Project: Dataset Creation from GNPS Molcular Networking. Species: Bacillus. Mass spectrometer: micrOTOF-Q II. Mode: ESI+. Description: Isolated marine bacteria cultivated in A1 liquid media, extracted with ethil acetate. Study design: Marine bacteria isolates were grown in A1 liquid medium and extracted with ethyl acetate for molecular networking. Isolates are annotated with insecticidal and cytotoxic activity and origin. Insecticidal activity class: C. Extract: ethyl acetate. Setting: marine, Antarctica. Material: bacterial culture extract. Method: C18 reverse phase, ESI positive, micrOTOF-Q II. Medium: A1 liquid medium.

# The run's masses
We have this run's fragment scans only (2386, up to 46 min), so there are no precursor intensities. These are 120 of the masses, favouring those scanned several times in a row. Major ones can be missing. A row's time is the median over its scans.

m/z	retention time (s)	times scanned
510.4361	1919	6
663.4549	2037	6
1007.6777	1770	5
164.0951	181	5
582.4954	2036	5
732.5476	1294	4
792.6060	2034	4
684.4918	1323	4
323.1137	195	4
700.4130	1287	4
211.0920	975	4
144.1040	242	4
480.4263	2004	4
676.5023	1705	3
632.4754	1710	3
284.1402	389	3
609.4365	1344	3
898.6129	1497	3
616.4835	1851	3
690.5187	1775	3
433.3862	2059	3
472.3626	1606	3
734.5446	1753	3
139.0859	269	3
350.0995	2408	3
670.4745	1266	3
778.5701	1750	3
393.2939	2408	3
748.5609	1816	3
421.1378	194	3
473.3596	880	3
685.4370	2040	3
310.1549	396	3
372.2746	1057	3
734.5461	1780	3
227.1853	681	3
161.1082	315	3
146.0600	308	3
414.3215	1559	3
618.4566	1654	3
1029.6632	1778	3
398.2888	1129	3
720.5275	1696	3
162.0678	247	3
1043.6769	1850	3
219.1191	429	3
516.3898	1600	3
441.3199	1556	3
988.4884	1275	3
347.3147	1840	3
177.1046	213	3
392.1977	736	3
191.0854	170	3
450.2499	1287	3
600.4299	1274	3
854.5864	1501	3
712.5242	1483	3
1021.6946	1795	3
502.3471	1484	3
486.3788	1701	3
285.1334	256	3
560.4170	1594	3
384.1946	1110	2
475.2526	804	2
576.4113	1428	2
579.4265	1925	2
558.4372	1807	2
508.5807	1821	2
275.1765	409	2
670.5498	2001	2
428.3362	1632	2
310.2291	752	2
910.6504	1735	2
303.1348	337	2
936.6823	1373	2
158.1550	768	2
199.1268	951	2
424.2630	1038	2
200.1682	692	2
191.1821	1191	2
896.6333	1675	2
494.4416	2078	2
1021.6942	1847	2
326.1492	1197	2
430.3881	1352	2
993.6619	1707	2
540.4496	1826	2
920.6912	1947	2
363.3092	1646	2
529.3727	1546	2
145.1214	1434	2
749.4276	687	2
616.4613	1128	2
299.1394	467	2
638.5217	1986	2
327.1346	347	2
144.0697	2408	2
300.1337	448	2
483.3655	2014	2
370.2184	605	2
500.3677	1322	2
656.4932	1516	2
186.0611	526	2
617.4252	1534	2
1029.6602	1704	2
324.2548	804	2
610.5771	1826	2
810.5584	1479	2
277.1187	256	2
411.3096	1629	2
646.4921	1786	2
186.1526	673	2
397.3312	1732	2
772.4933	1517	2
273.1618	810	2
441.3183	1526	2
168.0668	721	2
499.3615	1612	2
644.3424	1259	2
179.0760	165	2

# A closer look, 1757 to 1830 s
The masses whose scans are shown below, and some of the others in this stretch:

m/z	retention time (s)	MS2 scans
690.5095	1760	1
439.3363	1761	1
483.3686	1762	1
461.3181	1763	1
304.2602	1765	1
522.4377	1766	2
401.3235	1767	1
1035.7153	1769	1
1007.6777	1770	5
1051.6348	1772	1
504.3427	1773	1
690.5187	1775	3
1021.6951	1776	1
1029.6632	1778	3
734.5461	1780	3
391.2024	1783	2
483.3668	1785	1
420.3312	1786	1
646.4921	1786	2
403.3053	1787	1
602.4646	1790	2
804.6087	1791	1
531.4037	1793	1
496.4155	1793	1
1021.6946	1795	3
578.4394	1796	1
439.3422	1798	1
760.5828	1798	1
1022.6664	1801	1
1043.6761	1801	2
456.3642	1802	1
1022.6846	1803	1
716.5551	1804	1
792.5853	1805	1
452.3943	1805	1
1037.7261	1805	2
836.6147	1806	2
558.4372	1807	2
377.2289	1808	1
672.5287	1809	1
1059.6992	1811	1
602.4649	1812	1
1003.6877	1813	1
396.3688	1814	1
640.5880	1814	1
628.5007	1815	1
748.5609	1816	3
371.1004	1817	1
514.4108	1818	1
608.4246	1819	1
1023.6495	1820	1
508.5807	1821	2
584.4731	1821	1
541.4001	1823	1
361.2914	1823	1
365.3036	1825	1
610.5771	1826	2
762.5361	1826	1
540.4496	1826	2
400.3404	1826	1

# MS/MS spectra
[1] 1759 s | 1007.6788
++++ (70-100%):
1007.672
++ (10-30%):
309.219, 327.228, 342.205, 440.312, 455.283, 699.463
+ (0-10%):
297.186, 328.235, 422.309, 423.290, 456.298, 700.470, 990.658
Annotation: [M+H]+ of C51H90N8O12; a weak lead is CCC(C)C1NC(=O)C(CC(C)C)NC(=O)C(CC(=O)O)NC(=O)C(C(C)C)NC(=O)C(CC(C)C)NC(=O)C(CC(C)C)NC(=O)C(CCC(N)=O)NC(=O)CC(CCCCCCCC(C)C)OC1=O or something close to it. A better scan would help confirm this.

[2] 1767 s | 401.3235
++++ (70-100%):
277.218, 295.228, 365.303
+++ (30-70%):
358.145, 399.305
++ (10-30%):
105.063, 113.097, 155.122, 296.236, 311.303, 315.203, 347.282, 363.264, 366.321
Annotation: Precursor loses 2 H2O to 365.303. Small ions: 113.097 C7H13O+. Formula: undetermined. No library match.

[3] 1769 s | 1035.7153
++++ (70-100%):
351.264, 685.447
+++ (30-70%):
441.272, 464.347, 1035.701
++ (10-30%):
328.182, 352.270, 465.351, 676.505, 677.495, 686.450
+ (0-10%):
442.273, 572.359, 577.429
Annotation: Formula: undetermined. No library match.

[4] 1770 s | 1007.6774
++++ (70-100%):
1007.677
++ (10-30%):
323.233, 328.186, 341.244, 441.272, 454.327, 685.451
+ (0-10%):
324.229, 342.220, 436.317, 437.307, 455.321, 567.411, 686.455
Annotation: [M+H]+ of C51H90N8O12; a weak lead is CCC(C)C1NC(=O)C(CC(C)C)NC(=O)C(CC(=O)O)NC(=O)C(C(C)C)NC(=O)C(CC(C)C)NC(=O)C(CC(C)C)NC(=O)C(CCC(N)=O)NC(=O)CC(CCCCCCCC(C)C)OC1=O or something close to it. Class: Peptidomimetics.

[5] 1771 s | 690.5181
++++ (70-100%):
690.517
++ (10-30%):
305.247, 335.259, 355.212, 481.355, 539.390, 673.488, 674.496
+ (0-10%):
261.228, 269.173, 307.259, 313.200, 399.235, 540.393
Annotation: Ion formula probably C37H72NO10+.
Annotated peaks:
269.173 C15H25O4+
305.247 C20H33O2+
307.259 C20H35O2+
313.200 C17H29O5+
355.212 C19H31O6+
673.488 C37H69O10+ (NH3 lost)
690.517 precursor

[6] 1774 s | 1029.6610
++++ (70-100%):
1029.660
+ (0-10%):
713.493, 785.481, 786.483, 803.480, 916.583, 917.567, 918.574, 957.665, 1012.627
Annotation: [M+Na]+ of C51H90N8O12; a weak lead is CCC(C)C1NC(=O)C(CC(C)C)NC(=O)C(CC(=O)O)NC(=O)C(C(C)C)NC(=O)C(CC(C)C)NC(=O)C(CC(C)C)NC(=O)C(CCC(N)=O)NC(=O)CC(CCCCCCCC(C)C)OC1=O or something close to it. Class: Peptidomimetics. This ion alone may not settle the call.
Annotated peaks:
1012.627 C51H87N7NaO12+ (NH3 lost)
1029.660 precursor

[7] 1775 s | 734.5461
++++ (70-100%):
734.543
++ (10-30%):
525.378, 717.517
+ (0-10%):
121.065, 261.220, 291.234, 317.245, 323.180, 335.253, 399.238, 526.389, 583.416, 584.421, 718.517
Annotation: Precursor loses NH3 to 717.517. Ranked ion formulas (unconfirmed): C45H72N3O5+, score 0.23; C38H76N3O10+, score 0.16; C43H73N3NaO5+, score 0.08. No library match.

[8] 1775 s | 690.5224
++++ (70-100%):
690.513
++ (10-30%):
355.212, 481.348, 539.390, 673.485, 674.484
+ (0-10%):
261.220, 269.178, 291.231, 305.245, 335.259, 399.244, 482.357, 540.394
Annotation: Ion formula probably C37H72NO10+.
Annotated peaks:
261.220 C18H29O+
291.231 C19H31O2+
305.245 C20H33O2+
355.212 C19H31O6+
673.485 C37H69O10+ (NH3 lost)
674.484 C36H68NO10+ (CH4 lost)
690.513 precursor

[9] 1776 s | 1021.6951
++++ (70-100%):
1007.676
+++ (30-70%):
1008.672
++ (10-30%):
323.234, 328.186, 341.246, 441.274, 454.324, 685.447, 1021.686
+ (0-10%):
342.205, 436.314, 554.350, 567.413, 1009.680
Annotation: Ion C52H93N8O12+, likely [M+H]+ of C52H92N8O12; structure open.
Annotated peaks:
1007.676 C51H91N8O12+ (CH2 lost)
1021.686 precursor

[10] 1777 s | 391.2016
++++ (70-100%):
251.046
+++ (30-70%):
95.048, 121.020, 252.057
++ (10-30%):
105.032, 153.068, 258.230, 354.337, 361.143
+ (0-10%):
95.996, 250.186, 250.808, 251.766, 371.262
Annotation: Tentatively Isodecyl diphenyl phosphate, CC(C)CCCCCCCOP(=O)(Oc1ccccc1)Oc1ccccc1 (C22H31O4P, [M+H]+). Class: Organic phosphoric acids and derivatives.
Annotated peaks:
95.048 C6H7O+
105.032 C7H5O+
251.046 C12H12O4P+
Chance of each structure for C22H31O4P [M+H]+:
56% Isodecyl diphenyl phosphate, CC(C)CCCCCCCOP(=O)(Oc1ccccc1)Oc1ccccc1
11% 3,7-dimethyloctyl diphenyl phosphate, CC(C)CCCC(C)CCOP(=O)(Oc1ccccc1)Oc1ccccc1
6% decyl diphenyl phosphate, CCCCCCCCCCOP(=O)(Oc1ccccc1)Oc1ccccc1
27% none of these

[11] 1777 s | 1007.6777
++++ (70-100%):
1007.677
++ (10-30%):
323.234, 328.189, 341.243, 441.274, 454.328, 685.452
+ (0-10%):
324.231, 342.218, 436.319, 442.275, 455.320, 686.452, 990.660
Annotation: [M+H]+ of C51H90N8O12; a weak lead is CCC(C)C1NC(=O)C(CC(C)C)NC(=O)C(CC(=O)O)NC(=O)C(C(C)C)NC(=O)C(CC(C)C)NC(=O)C(CC(C)C)NC(=O)C(CCC(N)=O)NC(=O)CC(CCCCCCCC(C)C)OC1=O or something close to it. Class: Peptidomimetics.

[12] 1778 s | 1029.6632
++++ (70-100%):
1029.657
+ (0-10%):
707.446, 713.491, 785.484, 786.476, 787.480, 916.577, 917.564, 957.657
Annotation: [M+Na]+ of C51H90N8O12; a weak lead is CCC(C)C1NC(=O)C(CC(C)C)NC(=O)C(CC(=O)O)NC(=O)C(C(C)C)NC(=O)C(CC(C)C)NC(=O)C(CC(C)C)NC(=O)C(CCC(N)=O)NC(=O)CC(CCCCCCCC(C)C)OC1=O or something close to it. This ion alone may not settle the call.

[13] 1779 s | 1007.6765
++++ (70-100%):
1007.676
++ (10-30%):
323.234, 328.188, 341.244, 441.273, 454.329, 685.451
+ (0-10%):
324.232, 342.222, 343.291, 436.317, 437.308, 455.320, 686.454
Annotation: [M+H]+ of C51H90N8O12; a weak lead is CCC(C)C1NC(=O)C(CC(C)C)NC(=O)C(CC(=O)O)NC(=O)C(C(C)C)NC(=O)C(CC(C)C)NC(=O)C(CC(C)C)NC(=O)C(CCC(N)=O)NC(=O)CC(CCCCCCCC(C)C)OC1=O or something close to it. Class: Peptidomimetics.

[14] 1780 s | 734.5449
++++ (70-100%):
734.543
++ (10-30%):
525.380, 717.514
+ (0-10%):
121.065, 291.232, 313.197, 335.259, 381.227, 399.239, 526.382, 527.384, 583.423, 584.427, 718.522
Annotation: Precursor loses NH3 to 717.514. Ranked ion formulas (unconfirmed): C39H76NO11+, score 0.10. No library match.

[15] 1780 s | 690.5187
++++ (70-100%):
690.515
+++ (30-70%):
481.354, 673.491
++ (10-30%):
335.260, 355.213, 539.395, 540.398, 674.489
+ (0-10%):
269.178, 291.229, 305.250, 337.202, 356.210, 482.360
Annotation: Ion formula probably C37H72NO10+.
Annotated peaks:
291.229 C19H31O2+
305.250 C20H33O2+
337.202 C19H29O5+
673.491 C37H69O10+ (NH3 lost)
674.489 C36H68NO10+ (CH4 lost)
690.515 precursor

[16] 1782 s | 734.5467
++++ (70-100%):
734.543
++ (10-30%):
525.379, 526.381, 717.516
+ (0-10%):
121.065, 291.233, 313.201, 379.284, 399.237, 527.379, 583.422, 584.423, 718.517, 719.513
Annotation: Precursor loses NH3 to 717.516. Ranked ion formulas (unconfirmed): C43H77NO6P+, score 0.13. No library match.

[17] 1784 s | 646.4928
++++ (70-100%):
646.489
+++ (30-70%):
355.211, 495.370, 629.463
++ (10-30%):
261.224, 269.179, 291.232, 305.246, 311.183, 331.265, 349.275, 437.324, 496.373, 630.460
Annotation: Ion formula probably C35H68NO9+.
Annotated peaks:
291.232 C19H31O2+
305.246 C20H33O2+
311.183 C17H27O5+
331.265 C22H35O2+
355.211 C19H31O6+
629.463 C35H65O9+ (NH3 lost)
630.460 C34H64NO9+ (CH4 lost)
646.489 precursor

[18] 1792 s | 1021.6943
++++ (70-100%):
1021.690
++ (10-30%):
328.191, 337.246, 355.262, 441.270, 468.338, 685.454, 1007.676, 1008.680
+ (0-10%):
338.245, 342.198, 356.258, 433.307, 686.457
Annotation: Formula: undetermined. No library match.

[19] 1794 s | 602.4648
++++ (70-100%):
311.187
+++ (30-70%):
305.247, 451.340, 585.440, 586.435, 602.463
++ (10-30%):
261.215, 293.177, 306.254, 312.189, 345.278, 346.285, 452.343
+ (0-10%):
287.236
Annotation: Ion formula probably C33H64NO8+.
Annotated peaks:
287.236 C20H31O+
305.247 C20H33O2+
585.440 C33H61O8+ (NH3 lost)
586.435 C32H60NO8+ (CH4 lost)
602.463 precursor

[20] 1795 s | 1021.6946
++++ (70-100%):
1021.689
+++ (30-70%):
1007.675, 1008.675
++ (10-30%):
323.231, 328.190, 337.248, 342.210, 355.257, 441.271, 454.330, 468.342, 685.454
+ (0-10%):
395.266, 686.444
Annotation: Ion formula probably C52H93N8O12+.
Annotated peaks:
1007.675 C51H91N8O12+ (CH2 lost)
1021.689 precursor
Chance of each structure for C52H92N8O12 [M+H]+:
15% Lichenysin G14, CCC(C)C1NC(=O)C(CC(C)C)NC(=O)C(CC(=O)O)NC(=O)C(C(C)C)NC(=O)C(CC(C)C)NC(=O)C(CC(C)C)NC(=O)C(CCC(N)=O)NC(=O)CC(CCCCCCCCC(C)C)OC1=O
9% [Val7]lichenysin G15, CCC(C)CCCCCCCCC1CC(=O)NC(CCC(N)=O)C(=O)NC(CC(C)C)C(=O)NC(CC(C)C)C(=O)NC(C(C)C)C(=O)NC(CC(=O)O)C(=O)NC(CC(C)C)C(=O)NC(C(C)C)C(=O)O1
6% Lichenysin-G5a, CC(C)CCCCCCCCCC1CC(=O)NC(CCC(N)=O)C(=O)NC(CC(C)C)C(=O)NC(CC(C)C)C(=O)NC(C(C)C)C(=O)NC(CC(=O)O)C(=O)NC(CC(C)C)C(=O)NC(C(C)C)C(=O)O1
4% CCCCCCCCCCCC1CC(=O)NC(CCC(N)=O)C(=O)NC(CC(C)C)C(=O)NC(CC(C)C)C(=O)NC(C(C)C)C(=O)NC(CC(=O)O)C(=O)NC(CC(C)C)C(=O)NC(C(C)CC)C(=O)O1
66% none of these

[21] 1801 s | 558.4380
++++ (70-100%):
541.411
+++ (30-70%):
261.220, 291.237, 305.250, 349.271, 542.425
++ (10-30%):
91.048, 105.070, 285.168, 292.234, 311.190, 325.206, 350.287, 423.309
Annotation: Precursor loses NH3 to 541.411. Formula: undetermined. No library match.

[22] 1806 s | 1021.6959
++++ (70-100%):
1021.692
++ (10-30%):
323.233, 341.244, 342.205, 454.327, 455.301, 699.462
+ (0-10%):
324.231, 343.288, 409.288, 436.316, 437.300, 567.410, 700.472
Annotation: Formula: undetermined. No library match.

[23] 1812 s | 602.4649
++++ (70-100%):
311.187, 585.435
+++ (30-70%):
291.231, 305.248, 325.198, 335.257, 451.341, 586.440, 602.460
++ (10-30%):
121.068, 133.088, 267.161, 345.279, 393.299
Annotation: Precursor loses NH3 to 585.435. Formula: undetermined. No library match.

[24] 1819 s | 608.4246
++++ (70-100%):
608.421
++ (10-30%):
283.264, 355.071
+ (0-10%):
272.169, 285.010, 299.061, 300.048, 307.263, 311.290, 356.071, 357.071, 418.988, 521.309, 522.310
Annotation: Likely siloxane background ion.

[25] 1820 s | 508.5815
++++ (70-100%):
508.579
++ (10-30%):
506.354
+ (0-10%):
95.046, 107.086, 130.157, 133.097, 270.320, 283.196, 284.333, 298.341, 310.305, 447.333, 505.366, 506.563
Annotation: Small ions: 130.157 C8H20N+, 107.086 C8H11+. Formula: undetermined. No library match.

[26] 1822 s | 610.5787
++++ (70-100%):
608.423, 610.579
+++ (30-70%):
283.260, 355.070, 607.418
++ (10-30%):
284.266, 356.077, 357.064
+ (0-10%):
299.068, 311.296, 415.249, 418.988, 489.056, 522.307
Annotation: Ion formula probably C38H76NO4+. A better scan would help confirm this. Some main peaks are unassigned, so the spectrum may be mixed.

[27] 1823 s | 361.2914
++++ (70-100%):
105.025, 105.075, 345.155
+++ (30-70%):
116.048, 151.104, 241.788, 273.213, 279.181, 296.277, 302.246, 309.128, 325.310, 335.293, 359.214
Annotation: Precursor loses HCl to 325.310. Formula: undetermined. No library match.

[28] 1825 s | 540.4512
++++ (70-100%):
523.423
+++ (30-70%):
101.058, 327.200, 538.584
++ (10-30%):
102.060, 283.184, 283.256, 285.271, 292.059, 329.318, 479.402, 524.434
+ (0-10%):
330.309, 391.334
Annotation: [M+NH4]+ of C28H58O8; a weak lead is CCCCCCCCCCCCCCOCCOCCOCCOCCOCCOCCOCCO or something close to it. A better scan would help confirm this.
Annotated peaks:
101.058 C5H9O2+
327.200 C14H31O8+
523.423 C28H59O8+ (NH3 lost)

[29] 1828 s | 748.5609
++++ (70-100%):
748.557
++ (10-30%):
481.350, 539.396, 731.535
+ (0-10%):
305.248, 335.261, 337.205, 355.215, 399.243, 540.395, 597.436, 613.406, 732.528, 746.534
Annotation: Precursor loses NH3 to 731.535. Formula: undetermined. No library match.

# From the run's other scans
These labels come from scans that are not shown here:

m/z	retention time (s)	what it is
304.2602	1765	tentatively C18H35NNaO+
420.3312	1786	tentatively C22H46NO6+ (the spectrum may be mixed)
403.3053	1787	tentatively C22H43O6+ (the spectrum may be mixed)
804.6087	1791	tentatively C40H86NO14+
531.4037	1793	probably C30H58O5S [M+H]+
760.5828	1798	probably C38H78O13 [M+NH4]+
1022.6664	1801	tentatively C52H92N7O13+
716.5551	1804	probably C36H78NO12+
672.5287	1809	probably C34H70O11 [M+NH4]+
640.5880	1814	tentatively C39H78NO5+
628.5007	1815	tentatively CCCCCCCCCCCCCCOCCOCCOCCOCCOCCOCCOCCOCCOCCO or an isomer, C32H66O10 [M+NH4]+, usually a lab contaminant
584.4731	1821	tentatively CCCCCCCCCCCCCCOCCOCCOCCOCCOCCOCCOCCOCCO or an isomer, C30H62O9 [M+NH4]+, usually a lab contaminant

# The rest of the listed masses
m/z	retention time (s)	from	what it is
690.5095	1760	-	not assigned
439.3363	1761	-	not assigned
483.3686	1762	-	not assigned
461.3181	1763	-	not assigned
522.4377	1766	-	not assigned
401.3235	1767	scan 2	not assigned
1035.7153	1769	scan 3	not assigned
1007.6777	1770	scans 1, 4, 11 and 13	tentatively CCC(C)C1NC(=O)C(CC(C)C)NC(=O)C(CC(=O)O)NC(=O)C(C(C)C)NC(=O)C(CC(C)C)NC(=O)C(CC(C)C)NC(=O)C(CCC(N)=O)NC(=O)CC(CCCCCCCC(C)C)OC1=O or an isomer, C51H90N8O12 [M+H]+
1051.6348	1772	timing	probably [M+2Na-H]+ of the molecule that gives 1007.6777 (C51H90N8O12)
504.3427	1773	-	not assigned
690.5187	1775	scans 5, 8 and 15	tentatively C37H72NO10+, in a PEG-type series, so probably a contaminant
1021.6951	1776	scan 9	probably C52H92N8O12 [M+H]+
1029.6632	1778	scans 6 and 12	tentatively CCC(C)C1NC(=O)C(CC(C)C)NC(=O)C(CC(=O)O)NC(=O)C(C(C)C)NC(=O)C(CC(C)C)NC(=O)C(CC(C)C)NC(=O)C(CCC(N)=O)NC(=O)CC(CCCCCCCC(C)C)OC1=O or an isomer, C51H90N8O12 [M+Na]+
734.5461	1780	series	probably an ethoxylated polymer, in a series with steps of C2H4O
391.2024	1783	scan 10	tentatively Isodecyl diphenyl phosphate, C22H31O4P [M+H]+, usually a lab contaminant
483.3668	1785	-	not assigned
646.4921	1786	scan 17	tentatively C35H68NO9+, in a PEG-type series, so probably a contaminant
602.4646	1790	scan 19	tentatively C33H64NO8+, in a PEG-type series, so probably a contaminant
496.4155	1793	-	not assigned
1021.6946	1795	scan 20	tentatively C52H93N8O12+
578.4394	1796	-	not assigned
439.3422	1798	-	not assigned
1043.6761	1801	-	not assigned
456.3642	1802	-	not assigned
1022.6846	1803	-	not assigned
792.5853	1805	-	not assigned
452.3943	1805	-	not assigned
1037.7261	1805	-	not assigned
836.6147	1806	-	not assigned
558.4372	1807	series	probably an ethoxylated polymer, in a series with steps of C2H4O
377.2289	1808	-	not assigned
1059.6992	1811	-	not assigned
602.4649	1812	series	probably an ethoxylated polymer, in a series with steps of C2H4O
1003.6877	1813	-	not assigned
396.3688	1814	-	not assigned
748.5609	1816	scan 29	not assigned
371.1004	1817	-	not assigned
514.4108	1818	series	probably an ethoxylated polymer, in a series with steps of C2H4O
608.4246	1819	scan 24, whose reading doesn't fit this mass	not assigned
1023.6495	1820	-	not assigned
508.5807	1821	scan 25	not assigned
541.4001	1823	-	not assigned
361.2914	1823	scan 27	not assigned
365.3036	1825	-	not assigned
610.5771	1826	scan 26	tentatively C38H76NO4+ (the spectrum may be mixed)
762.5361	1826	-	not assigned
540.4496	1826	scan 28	tentatively CCCCCCCCCCCCCCOCCOCCOCCOCCOCCOCCOCCO or an isomer, C28H58O8 [M+NH4]+, usually a lab contaminant
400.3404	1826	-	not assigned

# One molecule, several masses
- At 1770 s, 2 masses probably come from one molecule, tentatively CCC(C)C1NC(=O)C(CC(C)C)NC(=O)C(CC(=O)O)NC(=O)C(C(C)C)NC(=O)C(CC(C)C)NC(=O)C(CC(C)C)NC(=O)C(CCC(N)=O)NC(=O)CC(CCCCCCCC(C)C)OC1=O or an isomer (C51H90N8O12): 1007.6777 [M+H]+ and 1051.6348 [M+2Na-H]+.